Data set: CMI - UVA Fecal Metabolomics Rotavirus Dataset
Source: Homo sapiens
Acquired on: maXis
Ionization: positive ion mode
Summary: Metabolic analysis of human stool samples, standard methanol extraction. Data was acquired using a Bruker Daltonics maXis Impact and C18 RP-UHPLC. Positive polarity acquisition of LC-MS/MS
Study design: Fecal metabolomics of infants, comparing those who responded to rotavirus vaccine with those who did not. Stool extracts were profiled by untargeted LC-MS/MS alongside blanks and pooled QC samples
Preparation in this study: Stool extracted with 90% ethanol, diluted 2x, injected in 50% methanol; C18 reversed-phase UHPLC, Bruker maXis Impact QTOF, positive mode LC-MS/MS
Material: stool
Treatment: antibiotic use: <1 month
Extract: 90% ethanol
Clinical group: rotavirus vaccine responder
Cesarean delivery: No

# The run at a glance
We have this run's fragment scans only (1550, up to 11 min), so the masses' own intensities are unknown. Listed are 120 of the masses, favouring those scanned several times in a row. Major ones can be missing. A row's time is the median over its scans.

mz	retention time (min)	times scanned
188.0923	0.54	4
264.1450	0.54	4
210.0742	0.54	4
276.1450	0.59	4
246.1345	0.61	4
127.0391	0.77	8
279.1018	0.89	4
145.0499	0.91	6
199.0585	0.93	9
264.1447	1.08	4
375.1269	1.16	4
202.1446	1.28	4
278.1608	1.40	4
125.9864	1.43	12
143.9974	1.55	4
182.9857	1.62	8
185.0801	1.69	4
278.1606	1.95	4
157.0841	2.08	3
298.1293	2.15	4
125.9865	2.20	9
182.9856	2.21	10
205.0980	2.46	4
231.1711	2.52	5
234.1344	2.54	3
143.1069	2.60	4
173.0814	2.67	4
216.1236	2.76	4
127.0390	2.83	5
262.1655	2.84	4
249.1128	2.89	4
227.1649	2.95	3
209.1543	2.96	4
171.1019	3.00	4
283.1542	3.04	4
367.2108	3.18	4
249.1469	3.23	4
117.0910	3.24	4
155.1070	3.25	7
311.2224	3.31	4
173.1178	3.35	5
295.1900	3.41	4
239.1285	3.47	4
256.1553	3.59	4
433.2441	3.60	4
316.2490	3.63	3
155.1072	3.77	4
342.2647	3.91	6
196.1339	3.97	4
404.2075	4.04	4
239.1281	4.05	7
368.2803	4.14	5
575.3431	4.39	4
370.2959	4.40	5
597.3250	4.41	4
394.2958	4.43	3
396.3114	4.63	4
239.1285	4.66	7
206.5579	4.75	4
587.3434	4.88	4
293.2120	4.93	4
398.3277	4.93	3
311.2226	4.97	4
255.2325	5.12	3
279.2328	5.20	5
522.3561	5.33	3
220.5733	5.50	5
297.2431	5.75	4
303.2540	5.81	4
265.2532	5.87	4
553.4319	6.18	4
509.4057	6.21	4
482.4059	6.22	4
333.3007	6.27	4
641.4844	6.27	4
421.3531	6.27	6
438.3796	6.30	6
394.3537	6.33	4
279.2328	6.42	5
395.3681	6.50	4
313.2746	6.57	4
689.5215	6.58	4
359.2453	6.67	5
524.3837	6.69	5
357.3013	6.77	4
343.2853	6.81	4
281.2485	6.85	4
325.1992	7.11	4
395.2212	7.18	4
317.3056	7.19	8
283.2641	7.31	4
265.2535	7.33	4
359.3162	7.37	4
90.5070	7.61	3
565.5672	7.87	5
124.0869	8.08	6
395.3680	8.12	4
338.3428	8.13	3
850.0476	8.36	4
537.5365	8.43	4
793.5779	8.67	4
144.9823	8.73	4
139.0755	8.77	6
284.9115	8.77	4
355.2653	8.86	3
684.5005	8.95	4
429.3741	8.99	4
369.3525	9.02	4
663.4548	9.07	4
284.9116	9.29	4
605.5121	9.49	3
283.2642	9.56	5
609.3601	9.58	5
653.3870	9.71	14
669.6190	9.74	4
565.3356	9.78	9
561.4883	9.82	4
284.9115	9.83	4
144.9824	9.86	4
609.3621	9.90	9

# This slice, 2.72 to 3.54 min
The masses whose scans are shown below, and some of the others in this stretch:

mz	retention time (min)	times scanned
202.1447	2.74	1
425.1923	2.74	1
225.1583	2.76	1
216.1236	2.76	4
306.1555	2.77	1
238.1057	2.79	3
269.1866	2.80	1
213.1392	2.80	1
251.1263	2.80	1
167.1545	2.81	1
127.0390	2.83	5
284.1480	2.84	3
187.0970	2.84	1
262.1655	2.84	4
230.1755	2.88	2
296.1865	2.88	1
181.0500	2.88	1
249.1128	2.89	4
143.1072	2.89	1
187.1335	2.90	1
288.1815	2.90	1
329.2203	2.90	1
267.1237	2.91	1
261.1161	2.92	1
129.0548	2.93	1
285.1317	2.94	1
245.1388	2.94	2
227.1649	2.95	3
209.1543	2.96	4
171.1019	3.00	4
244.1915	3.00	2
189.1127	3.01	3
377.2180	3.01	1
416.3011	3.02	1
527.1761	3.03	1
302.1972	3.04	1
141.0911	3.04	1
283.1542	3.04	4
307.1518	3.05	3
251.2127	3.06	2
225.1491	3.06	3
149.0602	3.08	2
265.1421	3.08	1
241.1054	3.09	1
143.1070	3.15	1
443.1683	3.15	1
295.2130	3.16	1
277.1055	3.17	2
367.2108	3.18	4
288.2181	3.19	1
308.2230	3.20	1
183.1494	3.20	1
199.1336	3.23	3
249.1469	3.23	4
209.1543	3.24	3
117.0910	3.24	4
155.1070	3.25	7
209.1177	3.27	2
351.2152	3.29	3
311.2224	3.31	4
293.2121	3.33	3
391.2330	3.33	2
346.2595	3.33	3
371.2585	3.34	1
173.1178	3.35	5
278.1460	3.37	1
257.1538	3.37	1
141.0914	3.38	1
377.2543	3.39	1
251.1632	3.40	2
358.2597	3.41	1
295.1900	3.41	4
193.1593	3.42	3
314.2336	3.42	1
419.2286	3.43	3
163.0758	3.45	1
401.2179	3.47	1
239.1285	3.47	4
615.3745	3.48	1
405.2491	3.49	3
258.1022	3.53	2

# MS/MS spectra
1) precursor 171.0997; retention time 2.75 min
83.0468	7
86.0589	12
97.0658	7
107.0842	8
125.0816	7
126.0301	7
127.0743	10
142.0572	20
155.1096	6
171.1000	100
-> Precursor loses CH2O2 + H2O to 107.0842. No confident formula. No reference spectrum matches.

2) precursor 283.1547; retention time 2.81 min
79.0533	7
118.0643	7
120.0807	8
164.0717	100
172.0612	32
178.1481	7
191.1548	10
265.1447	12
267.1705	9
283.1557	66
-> Tentative composition C15H23O5+. This scan alone may not settle the call.

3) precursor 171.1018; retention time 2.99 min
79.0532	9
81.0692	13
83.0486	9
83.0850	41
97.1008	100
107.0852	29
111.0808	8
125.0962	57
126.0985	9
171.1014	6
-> Composition C9H15O3+; not identified further. (p = 1.00).
Assigned peaks: m/z 81.0692 C6H9+ (loss of C3H6O3); m/z 83.0486 C5H7O+ (loss of C4H8O2); m/z 83.0850 C6H11+ (loss of C3H4O3); m/z 97.1008 C7H13+ (loss of C2H2O3); m/z 107.0852 C8H11+ (loss of CH2O2 + H2O); m/z 111.0808 C7H11O+ (loss of C2H4O2); m/z 125.0962 C8H13O+ (loss of CH2O2); m/z 171.1014 C9H15O3+ (precursor)

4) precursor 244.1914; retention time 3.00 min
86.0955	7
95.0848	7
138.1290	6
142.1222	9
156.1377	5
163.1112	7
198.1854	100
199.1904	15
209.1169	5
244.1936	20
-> Composition C13H26NO3+; not identified further. This scan alone may not settle the call. (p = 0.97).
Assigned peaks: m/z 86.0955 C5H12N+ (loss of C8H14O3); m/z 95.0848 C7H11+ (loss of C6H15NO3); m/z 142.1222 C8H16NO+ (loss of C5H10O2); m/z 156.1377 C9H18NO+ (loss of C4H8O2); m/z 163.1112 C11H15O+; m/z 198.1854 C12H24NO+ (loss of CH2O2); m/z 244.1936 C13H26NO3+ (precursor)

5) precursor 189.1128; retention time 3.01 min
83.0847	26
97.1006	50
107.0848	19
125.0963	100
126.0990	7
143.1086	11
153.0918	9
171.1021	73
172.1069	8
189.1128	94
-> C9H16O4, seen as [M+H]+. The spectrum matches Azelaic acid, O=C(O)CCCCCCCC(=O)O (MSI level 2). In shorthand, FA 9:1;O2.
Assigned peaks: m/z 83.0847 C6H11+ (loss of C3H6O4); m/z 97.1006 C7H13+ (loss of C2H4O4); m/z 107.0848 C8H11+; m/z 125.0963 C8H13O+ (loss of CH2O2 + H2O); m/z 153.0918 C9H13O2+ (loss of 2 H2O); m/z 171.1021 C9H15O3+ (loss of H2O); m/z 189.1128 C9H17O4+ (precursor)

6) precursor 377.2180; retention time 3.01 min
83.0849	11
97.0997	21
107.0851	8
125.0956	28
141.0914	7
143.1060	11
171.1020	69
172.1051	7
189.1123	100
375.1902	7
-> Elutes with scan 5, and the two masses fit one molecule, C9H16O4, as [M+H]+ there and [2M+H]+ here. So this ion is probably C18H33O8+.
Assigned peaks: m/z 83.0849 C6H11+; m/z 107.0851 C8H11+; m/z 125.0956 C8H13O+; m/z 141.0914 C8H13O2+; m/z 143.1060 C8H15O2+; m/z 171.1020 C9H15O3+; m/z 189.1123 C9H17O4+ (loss of C9H16O4)

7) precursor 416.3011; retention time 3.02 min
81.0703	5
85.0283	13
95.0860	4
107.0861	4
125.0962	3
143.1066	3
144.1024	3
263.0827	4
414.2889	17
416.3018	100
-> [M+H]+ of CAR 15:1;O2, C22H41NO6 (rule-based lipid annotation).
Assigned peaks: m/z 81.0703 C6H9+; m/z 85.0283 C4H5O2+; m/z 95.0860 C7H11+; m/z 107.0861 C8H11+; m/z 125.0962 C8H13O+; m/z 143.1066 C8H15O2+; m/z 144.1024 C7H14NO2+; m/z 416.3018 C22H42NO6+ (precursor)

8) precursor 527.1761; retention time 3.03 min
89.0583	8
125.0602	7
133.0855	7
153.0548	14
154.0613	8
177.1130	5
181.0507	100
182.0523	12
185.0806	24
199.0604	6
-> Composition C24H31O13+; not identified further. This scan alone may not settle the call.

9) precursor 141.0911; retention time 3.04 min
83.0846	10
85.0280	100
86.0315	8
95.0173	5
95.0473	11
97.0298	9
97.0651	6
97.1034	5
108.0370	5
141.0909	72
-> Tentative composition C8H13O2+. This scan alone may not settle the call. (p = 0.86).
Assigned peaks: m/z 83.0846 C6H11+ (loss of C2H2O2); m/z 85.0280 C4H5O2+ (loss of C4H8); m/z 97.0651 C6H9O+ (loss of C2H4O); m/z 141.0909 C8H13O2+ (precursor)

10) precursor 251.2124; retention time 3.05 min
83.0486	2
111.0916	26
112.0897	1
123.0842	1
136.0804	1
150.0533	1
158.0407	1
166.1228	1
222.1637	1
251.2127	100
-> Tentative composition C15H27N2O+. (p = 0.65).
Assigned peaks: m/z 83.0486 C5H7O+ (loss of C10H20N2); m/z 111.0916 C6H11N2+ (loss of C9H16O); m/z 166.1228 C10H16NO+ (loss of C5H11N); m/z 251.2127 C15H27N2O+ (precursor)

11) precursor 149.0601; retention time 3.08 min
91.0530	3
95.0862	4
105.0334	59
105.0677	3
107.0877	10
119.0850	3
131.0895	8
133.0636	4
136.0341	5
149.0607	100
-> Ion C9H9O2+, likely [M+H]+ of C9H8O2; structure open. (p = 0.94).
Assigned peaks: m/z 105.0334 C7H5O+ (loss of C2H4O); m/z 149.0607 C9H9O2+ (precursor)
Possible structures for C9H8O2 [M+H]+ (probability): Cinnamic acid, O=C(O)C=Cc1ccccc1, p=39%; Vinyl benzoate, C=COC(=O)c1ccccc1, p=16%; something else, p=45%

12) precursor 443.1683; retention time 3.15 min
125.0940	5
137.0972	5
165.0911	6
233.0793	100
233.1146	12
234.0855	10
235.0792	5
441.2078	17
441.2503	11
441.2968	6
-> Composition C22H28NaO8+; not identified further. (p = 0.93).
Assigned peaks: m/z 125.0940 C6H14NaO+; m/z 165.0911 C10H13O2+; m/z 233.0793 C11H14NaO4+; m/z 233.1146 C12H18NaO3+; m/z 235.0792 C7H16NaO7+

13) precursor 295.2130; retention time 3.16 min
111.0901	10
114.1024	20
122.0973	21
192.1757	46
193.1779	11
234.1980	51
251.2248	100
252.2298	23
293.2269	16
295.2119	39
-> By mass alone: 114.1024 C5H12N3+. No confident formula. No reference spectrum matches.

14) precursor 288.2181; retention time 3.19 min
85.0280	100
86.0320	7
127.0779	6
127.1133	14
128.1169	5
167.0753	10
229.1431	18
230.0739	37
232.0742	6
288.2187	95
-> Composition C15H30NO4+; not identified further. (p = 0.99).
Assigned peaks: m/z 85.0280 C4H5O2+; m/z 229.1431 C12H21O4+ (loss of C3H9N); m/z 288.2187 C15H30NO4+ (precursor)

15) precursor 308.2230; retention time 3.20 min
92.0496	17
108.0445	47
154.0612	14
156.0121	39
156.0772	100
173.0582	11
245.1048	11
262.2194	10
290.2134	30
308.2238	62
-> Ion C18H30NO3+, likely [M+H]+ of C18H29NO3; structure open. (p = 0.93).
Assigned peaks: m/z 92.0496 C6H6N+; m/z 108.0445 C6H6NO+; m/z 308.2238 C18H30NO3+ (precursor)

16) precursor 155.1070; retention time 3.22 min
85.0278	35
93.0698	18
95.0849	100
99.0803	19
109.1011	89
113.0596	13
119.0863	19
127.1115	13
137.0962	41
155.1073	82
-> Ion C9H15O2+, likely [M+H]+ of C9H14O2; structure open. (p = 0.92).
Assigned peaks: m/z 85.0278 C4H5O2+ (loss of C5H10); m/z 93.0698 C7H9+ (loss of C2H6O2); m/z 95.0849 C7H11+ (loss of C2H4O2); m/z 99.0803 C6H11O+ (loss of C3H4O); m/z 109.1011 C8H13+ (loss of CH2O2); m/z 113.0596 C6H9O2+ (loss of C3H6); m/z 119.0863 C9H11+ (loss of 2 H2O); m/z 127.1115 C8H15O+ (loss of CO); m/z 137.0962 C9H13O+ (loss of H2O); m/z 155.1073 C9H15O2+ (precursor)
Possible structures for C9H14O2 [M+H]+ (probability): 5-pent-1-enyloxolan-2-one, CCCC=CC1CCC(=O)O1, p=14%; 5-(3-methylbut-1-enyl)oxolan-2-one, CC(C)C=CC1CCC(=O)O1, p=4%; something else, p=82%

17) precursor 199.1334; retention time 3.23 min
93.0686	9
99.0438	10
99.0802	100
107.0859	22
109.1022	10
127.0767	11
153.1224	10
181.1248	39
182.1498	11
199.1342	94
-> Composition C11H19O3+; not identified further. (p = 0.98).
Assigned peaks: m/z 99.0438 C5H7O2+ (loss of C6H12O); m/z 99.0802 C6H11O+ (loss of C5H8O2); m/z 107.0859 C8H11+ (loss of C3H8O3); m/z 199.1342 C11H19O3+ (precursor)
Possible structures for C11H18O3 [M+H]+ (probability): 3-(3-methyloxiran-2-yl)-1,4-dioxaspiro[4.5]decane, CC1OC1C1COC2(CCCCC2)O1, p=18%; Alkyldihydropyrone B, CCCCCC1CC(O)=C(C)C(=O)O1, p=8%; 5-hydroxy-3,4-dimethyl-5-pentylfuran-2-one, CCCCCC1(O)OC(=O)C(C)=C1C, p=6%; something else, p=68%

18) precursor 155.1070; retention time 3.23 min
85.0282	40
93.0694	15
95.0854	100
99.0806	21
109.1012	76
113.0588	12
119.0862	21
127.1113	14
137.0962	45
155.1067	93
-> Composition C9H15O2+; not identified further. (p = 1.00).
Assigned peaks: m/z 85.0282 C4H5O2+ (loss of C5H10); m/z 93.0694 C7H9+ (loss of C2H6O2); m/z 95.0854 C7H11+ (loss of C2H4O2); m/z 99.0806 C6H11O+ (loss of C3H4O); m/z 109.1012 C8H13+ (loss of CH2O2); m/z 119.0862 C9H11+ (loss of 2 H2O); m/z 127.1113 C8H15O+ (loss of CO); m/z 137.0962 C9H13O+ (loss of H2O); m/z 155.1067 C9H15O2+ (precursor)

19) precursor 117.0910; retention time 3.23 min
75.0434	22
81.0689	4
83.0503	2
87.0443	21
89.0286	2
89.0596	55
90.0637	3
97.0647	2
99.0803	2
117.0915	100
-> Ion C6H13O2+, likely [M+H]+ of C6H12O2; structure open. (p = 0.99).
Assigned peaks: m/z 75.0434 C3H7O2+ (loss of C3H6); m/z 87.0443 C4H7O2+ (loss of C2H6); m/z 89.0596 C4H9O2+ (loss of C2H4); m/z 99.0803 C6H11O+ (loss of H2O); m/z 117.0915 C6H13O2+ (precursor)
Possible structures for C6H12O2 [M+H]+ (probability): hexanoate, CCCCCC(=O)O, p=37%; 4-Methylvaleric acid, CC(C)CCC(=O)O, p=7%; 2-Methylvaleric Acid, CCCC(C)C(=O)O, p=4%; 2,2-dimethylbutyric acid, CCC(C)(C)C(=O)O, p=3%; 2-ethylbutyric acid, CCC(CC)C(=O)O, p=3%; something else, p=46%

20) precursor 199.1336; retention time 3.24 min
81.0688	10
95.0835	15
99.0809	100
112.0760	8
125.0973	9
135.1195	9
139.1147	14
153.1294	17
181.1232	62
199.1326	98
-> Composition C11H19O3+; not identified further. (p = 0.98).
Assigned peaks: m/z 99.0809 C6H11O+ (loss of C5H8O2); m/z 181.1232 C11H17O2+ (loss of H2O); m/z 199.1326 C11H19O3+ (precursor)

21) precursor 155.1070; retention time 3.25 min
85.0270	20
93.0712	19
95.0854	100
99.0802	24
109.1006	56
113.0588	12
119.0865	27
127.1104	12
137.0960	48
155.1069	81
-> Ion C9H15O2+, likely [M+H]+ of C9H14O2; structure open. (p = 0.90).
Assigned peaks: m/z 95.0854 C7H11+ (loss of C2H4O2); m/z 99.0802 C6H11O+ (loss of C3H4O); m/z 109.1006 C8H13+ (loss of CH2O2); m/z 113.0588 C6H9O2+ (loss of C3H6); m/z 119.0865 C9H11+ (loss of 2 H2O); m/z 137.0960 C9H13O+ (loss of H2O); m/z 155.1069 C9H15O2+ (precursor)
Possible structures for C9H14O2 [M+H]+ (probability): 5-pent-1-enyloxolan-2-one, CCCC=CC1CCC(=O)O1, p=14%; 5-(3-methylbut-1-enyl)oxolan-2-one, CC(C)C=CC1CCC(=O)O1, p=4%; something else, p=82%

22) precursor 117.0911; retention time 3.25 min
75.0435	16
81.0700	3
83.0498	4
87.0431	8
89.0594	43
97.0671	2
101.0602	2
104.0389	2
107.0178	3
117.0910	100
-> Ion C6H13O2+, likely [M+H]+ of C6H12O2; structure open. (p = 0.98).
Assigned peaks: m/z 75.0435 C3H7O2+ (loss of C3H6); m/z 81.0700 C6H9+ (loss of 2 H2O); m/z 83.0498 C5H7O+; m/z 87.0431 C4H7O2+ (loss of C2H6); m/z 89.0594 C4H9O2+ (loss of C2H4); m/z 101.0602 C5H9O2+ (loss of CH4); m/z 117.0910 C6H13O2+ (precursor)
Possible structures for C6H12O2 [M+H]+ (probability): hexanoate, CCCCCC(=O)O, p=37%; 4-Methylvaleric acid, CC(C)CCC(=O)O, p=7%; 2-Methylvaleric Acid, CCCC(C)C(=O)O, p=4%; 2,2-dimethylbutyric acid, CCC(C)(C)C(=O)O, p=3%; 2-ethylbutyric acid, CCC(CC)C(=O)O, p=3%; something else, p=46%

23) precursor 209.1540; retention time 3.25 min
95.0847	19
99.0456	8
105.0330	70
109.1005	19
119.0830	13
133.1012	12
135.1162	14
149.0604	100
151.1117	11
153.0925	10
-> Composition C13H21O2+; not identified further. This scan alone may not settle the call. (p = 0.97).
Assigned peaks: m/z 95.0847 C7H11+ (loss of C6H10O2); m/z 105.0330 C7H5O+; m/z 109.1005 C8H13+ (loss of C5H8O2); m/z 133.1012 C10H13+ (loss of C3H8O2); m/z 135.1162 C10H15+ (loss of C3H6O2); m/z 151.1117 C10H15O+ (loss of C3H6O)
Possible structures for C13H20O2 [M+H]+ (probability): CC(=O)C=CC12OC1(C)CCCC2(C)C, p=41%; hydroxy-beta-ionone, CC(=O)C=CC1=C(C)CC(O)CC1(C)C, p=6%; Nectriatone C, CC(=O)C=CC1(C)C(C)CCC(=O)C1C, p=4%; something else, p=49%

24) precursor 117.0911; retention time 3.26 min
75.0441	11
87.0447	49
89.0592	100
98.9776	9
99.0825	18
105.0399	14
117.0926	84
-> Ion C6H13O2+, likely [M+H]+ of C6H12O2; structure open. (p = 0.96).
Assigned peaks: m/z 75.0441 C3H7O2+ (loss of C3H6); m/z 87.0447 C4H7O2+ (loss of C2H6); m/z 89.0592 C4H9O2+ (loss of C2H4)
Possible structures for C6H12O2 [M+H]+ (probability): 2-Methylvaleric Acid, CCCC(C)C(=O)O, p=15%; 2-ethylbutyric acid, CCC(CC)C(=O)O, p=13%; hexanoate, CCCCCC(=O)O, p=11%; 2,2-dimethylbutyric acid, CCC(C)(C)C(=O)O, p=10%; Butyl acetate, CCCCOC(C)=O, p=9%; something else, p=42%

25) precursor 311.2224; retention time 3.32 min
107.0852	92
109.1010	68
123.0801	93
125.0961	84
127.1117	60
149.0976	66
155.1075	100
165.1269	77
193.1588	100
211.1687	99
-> Composition C18H31O4+; not identified further. (p = 0.99).
Assigned peaks: m/z 107.0852 C8H11+; m/z 109.1010 C8H13+; m/z 123.0801 C8H11O+ (loss of C10H20O3); m/z 125.0961 C8H13O+ (loss of C10H18O3); m/z 127.1117 C8H15O+ (loss of C10H16O3); m/z 155.1075 C9H15O2+ (loss of C9H16O2); m/z 165.1269 C11H17O+ (loss of C7H14O3); m/z 193.1588 C13H21O+ (loss of C5H10O3); m/z 211.1687 C13H23O2+ (loss of C5H8O2)

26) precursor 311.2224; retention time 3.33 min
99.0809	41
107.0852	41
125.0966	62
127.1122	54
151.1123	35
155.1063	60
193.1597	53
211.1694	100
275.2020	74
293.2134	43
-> Composition C18H31O4+; not identified further. (p = 1.00).
Assigned peaks: m/z 99.0809 C6H11O+; m/z 107.0852 C8H11+; m/z 125.0966 C8H13O+ (loss of C10H18O3); m/z 127.1122 C8H15O+ (loss of C10H16O3); m/z 151.1123 C10H15O+ (loss of C8H16O3); m/z 155.1063 C9H15O2+ (loss of C9H16O2); m/z 193.1597 C13H21O+ (loss of C5H10O3); m/z 211.1694 C13H23O2+ (loss of C5H8O2)

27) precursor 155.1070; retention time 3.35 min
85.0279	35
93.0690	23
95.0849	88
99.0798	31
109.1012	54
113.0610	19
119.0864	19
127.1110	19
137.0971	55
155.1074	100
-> Ion C9H15O2+, likely [M+H]+ of C9H14O2; structure open. (p = 0.91).
Assigned peaks: m/z 85.0279 C4H5O2+ (loss of C5H10); m/z 93.0690 C7H9+ (loss of C2H6O2); m/z 95.0849 C7H11+ (loss of C2H4O2); m/z 99.0798 C6H11O+ (loss of C3H4O); m/z 109.1012 C8H13+ (loss of CH2O2); m/z 119.0864 C9H11+ (loss of 2 H2O); m/z 127.1110 C8H15O+ (loss of CO); m/z 137.0971 C9H13O+ (loss of H2O); m/z 155.1074 C9H15O2+ (precursor)
Possible structures for C9H14O2 [M+H]+ (probability): 5-pent-1-enyloxolan-2-one, CCCC=CC1CCC(=O)O1, p=7%; 5-(3-methylbut-1-enyl)oxolan-2-one, CC(C)C=CC1CCC(=O)O1, p=4%; something else, p=89%

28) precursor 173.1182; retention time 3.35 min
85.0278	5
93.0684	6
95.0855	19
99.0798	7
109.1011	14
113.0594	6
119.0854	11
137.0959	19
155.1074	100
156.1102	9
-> Ion C9H17O3+, likely [M+H]+ of C9H16O3; structure open. (p = 0.97).
Assigned peaks: m/z 85.0278 C4H5O2+ (loss of C5H12O); m/z 95.0855 C7H11+ (loss of C2H6O3); m/z 99.0798 C6H11O+ (loss of C3H6O2); m/z 109.1011 C8H13+ (loss of CH2O2 + H2O); m/z 113.0594 C6H9O2+ (loss of C3H8O); m/z 119.0854 C9H11+ (loss of 3 H2O); m/z 137.0959 C9H13O+ (loss of 2 H2O); m/z 155.1074 C9H15O2+ (loss of H2O)
Possible structures for C9H16O3 [M+H]+ (probability): 4-oxononanoic acid, CCCCCC(=O)CCC(=O)O, p=20%; 6-(2-hydroxybutyl)oxan-2-one, CCC(O)CC1CCCC(=O)O1, p=6%; something else, p=74%

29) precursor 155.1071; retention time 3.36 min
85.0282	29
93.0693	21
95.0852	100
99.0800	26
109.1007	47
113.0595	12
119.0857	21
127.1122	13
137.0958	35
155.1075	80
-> Composition C9H15O2+; not identified further. (p = 1.00).
Assigned peaks: m/z 85.0282 C4H5O2+ (loss of C5H10); m/z 93.0693 C7H9+ (loss of C2H6O2); m/z 95.0852 C7H11+ (loss of C2H4O2); m/z 99.0800 C6H11O+ (loss of C3H4O); m/z 109.1007 C8H13+ (loss of CH2O2); m/z 113.0595 C6H9O2+ (loss of C3H6); m/z 119.0857 C9H11+ (loss of 2 H2O); m/z 127.1122 C8H15O+ (loss of CO); m/z 137.0958 C9H13O+ (loss of H2O); m/z 155.1075 C9H15O2+ (precursor)

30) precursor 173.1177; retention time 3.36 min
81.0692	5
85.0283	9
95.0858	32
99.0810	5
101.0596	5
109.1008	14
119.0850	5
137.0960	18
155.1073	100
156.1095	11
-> Composition C9H17O3+; not identified further. (p = 1.00).
Assigned peaks: m/z 81.0692 C6H9+ (loss of C3H8O3); m/z 85.0283 C4H5O2+ (loss of C5H12O); m/z 95.0858 C7H11+ (loss of C2H6O3); m/z 99.0810 C6H11O+ (loss of C3H6O2); m/z 101.0596 C5H9O2+ (loss of C4H8O); m/z 109.1008 C8H13+ (loss of CH2O2 + H2O); m/z 119.0850 C9H11+ (loss of 3 H2O); m/z 137.0960 C9H13O+ (loss of 2 H2O); m/z 155.1073 C9H15O2+ (loss of H2O)

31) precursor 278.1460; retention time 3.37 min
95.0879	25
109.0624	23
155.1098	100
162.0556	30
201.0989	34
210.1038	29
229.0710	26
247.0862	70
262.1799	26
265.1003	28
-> No confident formula. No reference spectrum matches.

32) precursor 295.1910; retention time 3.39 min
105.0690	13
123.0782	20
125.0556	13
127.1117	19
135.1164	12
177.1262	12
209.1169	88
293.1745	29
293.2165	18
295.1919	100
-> Composition C17H27O4+; not identified further. (p = 0.99).
Assigned peaks: m/z 105.0690 C8H9+ (loss of C9H18O4); m/z 127.1117 C8H15O+ (loss of C9H12O3); m/z 135.1164 C10H15+ (loss of C7H12O4); m/z 209.1169 C12H17O3+ (loss of C5H10O); m/z 295.1919 C17H27O4+ (precursor)
Possible structures for C17H26O4 [M+H]+ (probability): Phytuberin, CC(=O)OC(C)(C)C1CCC2(C)COC3(C)C=COC23C1, p=20%; CC(=O)OC(C)(C)C1CCC2(C)OCC3(C)C=COC32C1, p=4%; something else, p=76%

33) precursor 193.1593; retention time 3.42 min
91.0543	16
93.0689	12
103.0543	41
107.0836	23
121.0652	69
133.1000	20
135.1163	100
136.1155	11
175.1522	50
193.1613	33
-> Composition C13H21O+; not identified further. (p = 0.99).
Assigned peaks: m/z 91.0543 C7H7+ (loss of C6H14O); m/z 103.0543 C8H7+; m/z 121.0652 C8H9O+ (loss of C5H12); m/z 135.1163 C10H15+ (loss of C3H6O)
Possible structures for C13H20O [M+H]+ (probability): beta-ionone, CC(=O)C=CC1=C(C)CCCC1(C)C, p=25%; Ionone, CC(=O)C=CC1C(C)=CCCC1(C)C, p=14%; gamma-ionone, C=C1CCCC(C)(C)C1C=CC(C)=O, p=10%; CC(=O)CCC1=C(C)C=CCC1(C)C, p=4%; something else, p=47%

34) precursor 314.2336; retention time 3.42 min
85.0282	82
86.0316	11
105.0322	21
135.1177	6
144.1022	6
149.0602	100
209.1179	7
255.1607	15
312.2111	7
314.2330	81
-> [M+H]+ of CAR 10:1, C17H31NO4 (rule-based lipid annotation).
Assigned peaks: m/z 85.0282 C4H5O2+; m/z 135.1177 C10H15+ (loss of C7H17NO4); m/z 144.1022 C7H14NO2+ (loss of C10H18O2); m/z 149.0602 C9H9O2+; m/z 314.2330 C17H32NO4+ (precursor)

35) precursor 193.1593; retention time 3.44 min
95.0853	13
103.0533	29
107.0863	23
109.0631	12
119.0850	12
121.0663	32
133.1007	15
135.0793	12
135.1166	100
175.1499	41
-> Composition C13H21O+; not identified further. (p = 0.99).
Assigned peaks: m/z 95.0853 C7H11+ (loss of C6H10O); m/z 107.0863 C8H11+ (loss of C5H10O); m/z 119.0850 C9H11+ (loss of C4H10O); m/z 133.1007 C10H13+ (loss of C3H8O); m/z 135.1166 C10H15+ (loss of C3H6O)
Possible structures for C13H20O [M+H]+ (probability): beta-ionone, CC(=O)C=CC1=C(C)CCCC1(C)C, p=25%; Ionone, CC(=O)C=CC1C(C)=CCCC1(C)C, p=17%; pseudoionone, CC(=O)C=CC=C(C)CCC=C(C)C, p=9%; 3-Carene, 10-(acetylmethyl)-, CC(=O)CCC1=CCC2C(C1)C2(C)C, p=3%; CC(=O)CCC1=C(C)C=CCC1(C)C, p=3%; something else, p=43%

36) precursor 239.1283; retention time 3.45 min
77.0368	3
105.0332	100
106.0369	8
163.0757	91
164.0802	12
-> Ion C13H19O4+, likely [M+H]+ of C13H18O4; structure open. (p = 0.99). Class: Benzene and substituted derivatives.
Assigned peaks: m/z 105.0332 C7H5O+ (loss of C6H14O3); m/z 163.0757 C10H11O2+ (loss of C3H8O2)

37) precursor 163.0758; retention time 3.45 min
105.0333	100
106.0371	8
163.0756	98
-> Composition C10H11O2+; not identified further. May be an in-source fragment. (p = 1.00).
Assigned peaks: m/z 105.0333 C7H5O+ (loss of C3H6O); m/z 163.0756 C10H11O2+ (precursor)

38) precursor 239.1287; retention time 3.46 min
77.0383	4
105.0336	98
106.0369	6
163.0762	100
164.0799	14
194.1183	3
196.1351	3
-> Ion C13H19O4+, likely [M+H]+ of C13H18O4; structure open. (p = 0.99).
Assigned peaks: m/z 77.0383 C6H5+ (loss of C7H14O4); m/z 105.0336 C7H5O+ (loss of C6H14O3); m/z 163.0762 C10H11O2+ (loss of C3H8O2)

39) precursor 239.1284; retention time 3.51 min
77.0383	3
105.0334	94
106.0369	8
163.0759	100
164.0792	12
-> Ion C13H19O4+, likely [M+H]+ of C13H18O4; structure open. (p = 1.00).
Assigned peaks: m/z 105.0334 C7H5O+ (loss of C6H14O3); m/z 163.0759 C10H11O2+ (loss of C3H8O2)

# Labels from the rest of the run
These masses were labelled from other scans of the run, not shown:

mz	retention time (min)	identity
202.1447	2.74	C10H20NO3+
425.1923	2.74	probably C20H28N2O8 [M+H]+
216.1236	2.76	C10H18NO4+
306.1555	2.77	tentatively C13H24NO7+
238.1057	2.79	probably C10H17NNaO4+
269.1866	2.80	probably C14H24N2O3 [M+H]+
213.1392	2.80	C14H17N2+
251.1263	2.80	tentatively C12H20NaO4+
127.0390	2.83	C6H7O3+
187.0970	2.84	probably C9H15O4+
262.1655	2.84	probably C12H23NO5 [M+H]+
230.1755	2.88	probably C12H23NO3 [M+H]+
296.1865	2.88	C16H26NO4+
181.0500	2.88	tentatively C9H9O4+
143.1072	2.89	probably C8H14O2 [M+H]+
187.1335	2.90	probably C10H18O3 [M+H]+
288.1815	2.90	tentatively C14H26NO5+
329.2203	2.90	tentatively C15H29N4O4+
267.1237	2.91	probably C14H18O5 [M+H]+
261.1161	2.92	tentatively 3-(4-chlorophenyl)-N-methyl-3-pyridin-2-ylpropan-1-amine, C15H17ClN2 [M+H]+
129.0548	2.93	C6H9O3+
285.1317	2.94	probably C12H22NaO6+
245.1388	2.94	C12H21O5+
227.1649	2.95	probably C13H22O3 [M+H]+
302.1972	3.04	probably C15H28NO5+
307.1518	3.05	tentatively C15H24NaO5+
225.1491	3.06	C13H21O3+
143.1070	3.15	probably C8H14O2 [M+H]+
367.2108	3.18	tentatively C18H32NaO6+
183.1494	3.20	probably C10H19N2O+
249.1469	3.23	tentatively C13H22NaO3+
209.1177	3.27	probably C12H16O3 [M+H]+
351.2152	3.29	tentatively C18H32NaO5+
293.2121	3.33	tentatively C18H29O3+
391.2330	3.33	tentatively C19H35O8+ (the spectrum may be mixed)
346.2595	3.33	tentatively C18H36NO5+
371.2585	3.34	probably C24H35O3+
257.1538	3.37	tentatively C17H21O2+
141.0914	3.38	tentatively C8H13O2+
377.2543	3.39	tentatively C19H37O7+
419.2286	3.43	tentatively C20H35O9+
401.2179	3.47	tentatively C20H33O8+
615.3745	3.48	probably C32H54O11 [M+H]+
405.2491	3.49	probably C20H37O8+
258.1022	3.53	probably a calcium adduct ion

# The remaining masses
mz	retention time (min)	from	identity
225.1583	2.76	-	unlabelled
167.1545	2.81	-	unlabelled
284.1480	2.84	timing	probably [M+Na]+ of the molecule that gives 262.1655 (C12H23NO5)
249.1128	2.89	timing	probably [M+H-H2O]+ of the molecule that gives 267.1237 (C14H18O5)
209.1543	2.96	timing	probably [M+H-H2O]+ of the molecule that gives 227.1649 (C13H22O3)
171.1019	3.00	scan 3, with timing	probably [M+H-H2O]+ of the molecule that gives 189.1127 (putatively Azelaic acid)
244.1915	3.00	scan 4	probably C13H26NO3+
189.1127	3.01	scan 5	putatively Azelaic acid, C9H16O4 [M+H]+
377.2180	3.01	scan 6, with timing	probably [2M+H]+ of the molecule that gives 189.1127 (putatively Azelaic acid)
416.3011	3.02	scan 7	CAR 15:1;O2, C22H41NO6 [M+H]+
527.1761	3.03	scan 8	probably C24H31O13+
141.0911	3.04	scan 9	tentatively C8H13O2+
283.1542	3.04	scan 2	tentatively C15H23O5+
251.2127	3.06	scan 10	tentatively C15H27N2O+
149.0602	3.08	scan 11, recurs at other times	probably C9H8O2 [M+H]+ (perhaps background, or a peak's tail)
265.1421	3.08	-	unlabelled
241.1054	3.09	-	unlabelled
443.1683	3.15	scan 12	C22H28NaO8+
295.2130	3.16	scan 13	unlabelled
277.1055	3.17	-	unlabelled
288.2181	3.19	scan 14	C15H30NO4+
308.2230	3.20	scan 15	probably C18H29NO3 [M+H]+
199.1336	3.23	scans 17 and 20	C11H19O3+
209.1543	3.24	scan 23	probably C13H21O2+
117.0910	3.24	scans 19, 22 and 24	probably C6H12O2 [M+H]+
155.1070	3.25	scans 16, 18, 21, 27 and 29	probably C9H14O2 [M+H]+
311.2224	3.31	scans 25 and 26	C18H31O4+
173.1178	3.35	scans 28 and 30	probably C9H16O3 [M+H]+
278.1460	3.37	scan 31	unlabelled
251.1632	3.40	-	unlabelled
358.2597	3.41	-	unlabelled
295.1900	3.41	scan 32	C17H27O4+
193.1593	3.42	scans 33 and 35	C13H21O+
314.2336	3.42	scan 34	CAR 10:1, C17H31NO4 [M+H]+
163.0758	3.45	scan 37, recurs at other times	C10H11O2+ (perhaps background, or a peak's tail)
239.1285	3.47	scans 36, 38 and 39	probably C13H18O4 [M+H]+

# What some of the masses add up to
- At 2.84 min, 2 masses probably come from one molecule, C12H23NO5: 262.1655 [M+H]+ and 284.1480 [M+Na]+.
- At 2.91 min, 2 masses probably come from one molecule, C14H18O5: 267.1237 [M+H]+ and 249.1128 [M+H-H2O]+.
- At 2.95 min, 2 masses probably come from one molecule, C13H22O3: 227.1649 [M+H]+ and 209.1543 [M+H-H2O]+.
- At 3.01 min, 3 masses probably come from one molecule, putatively Azelaic acid (C9H16O4): 189.1127 [M+H]+, 171.1019 [M+H-H2O]+ and 377.2180 [2M+H]+.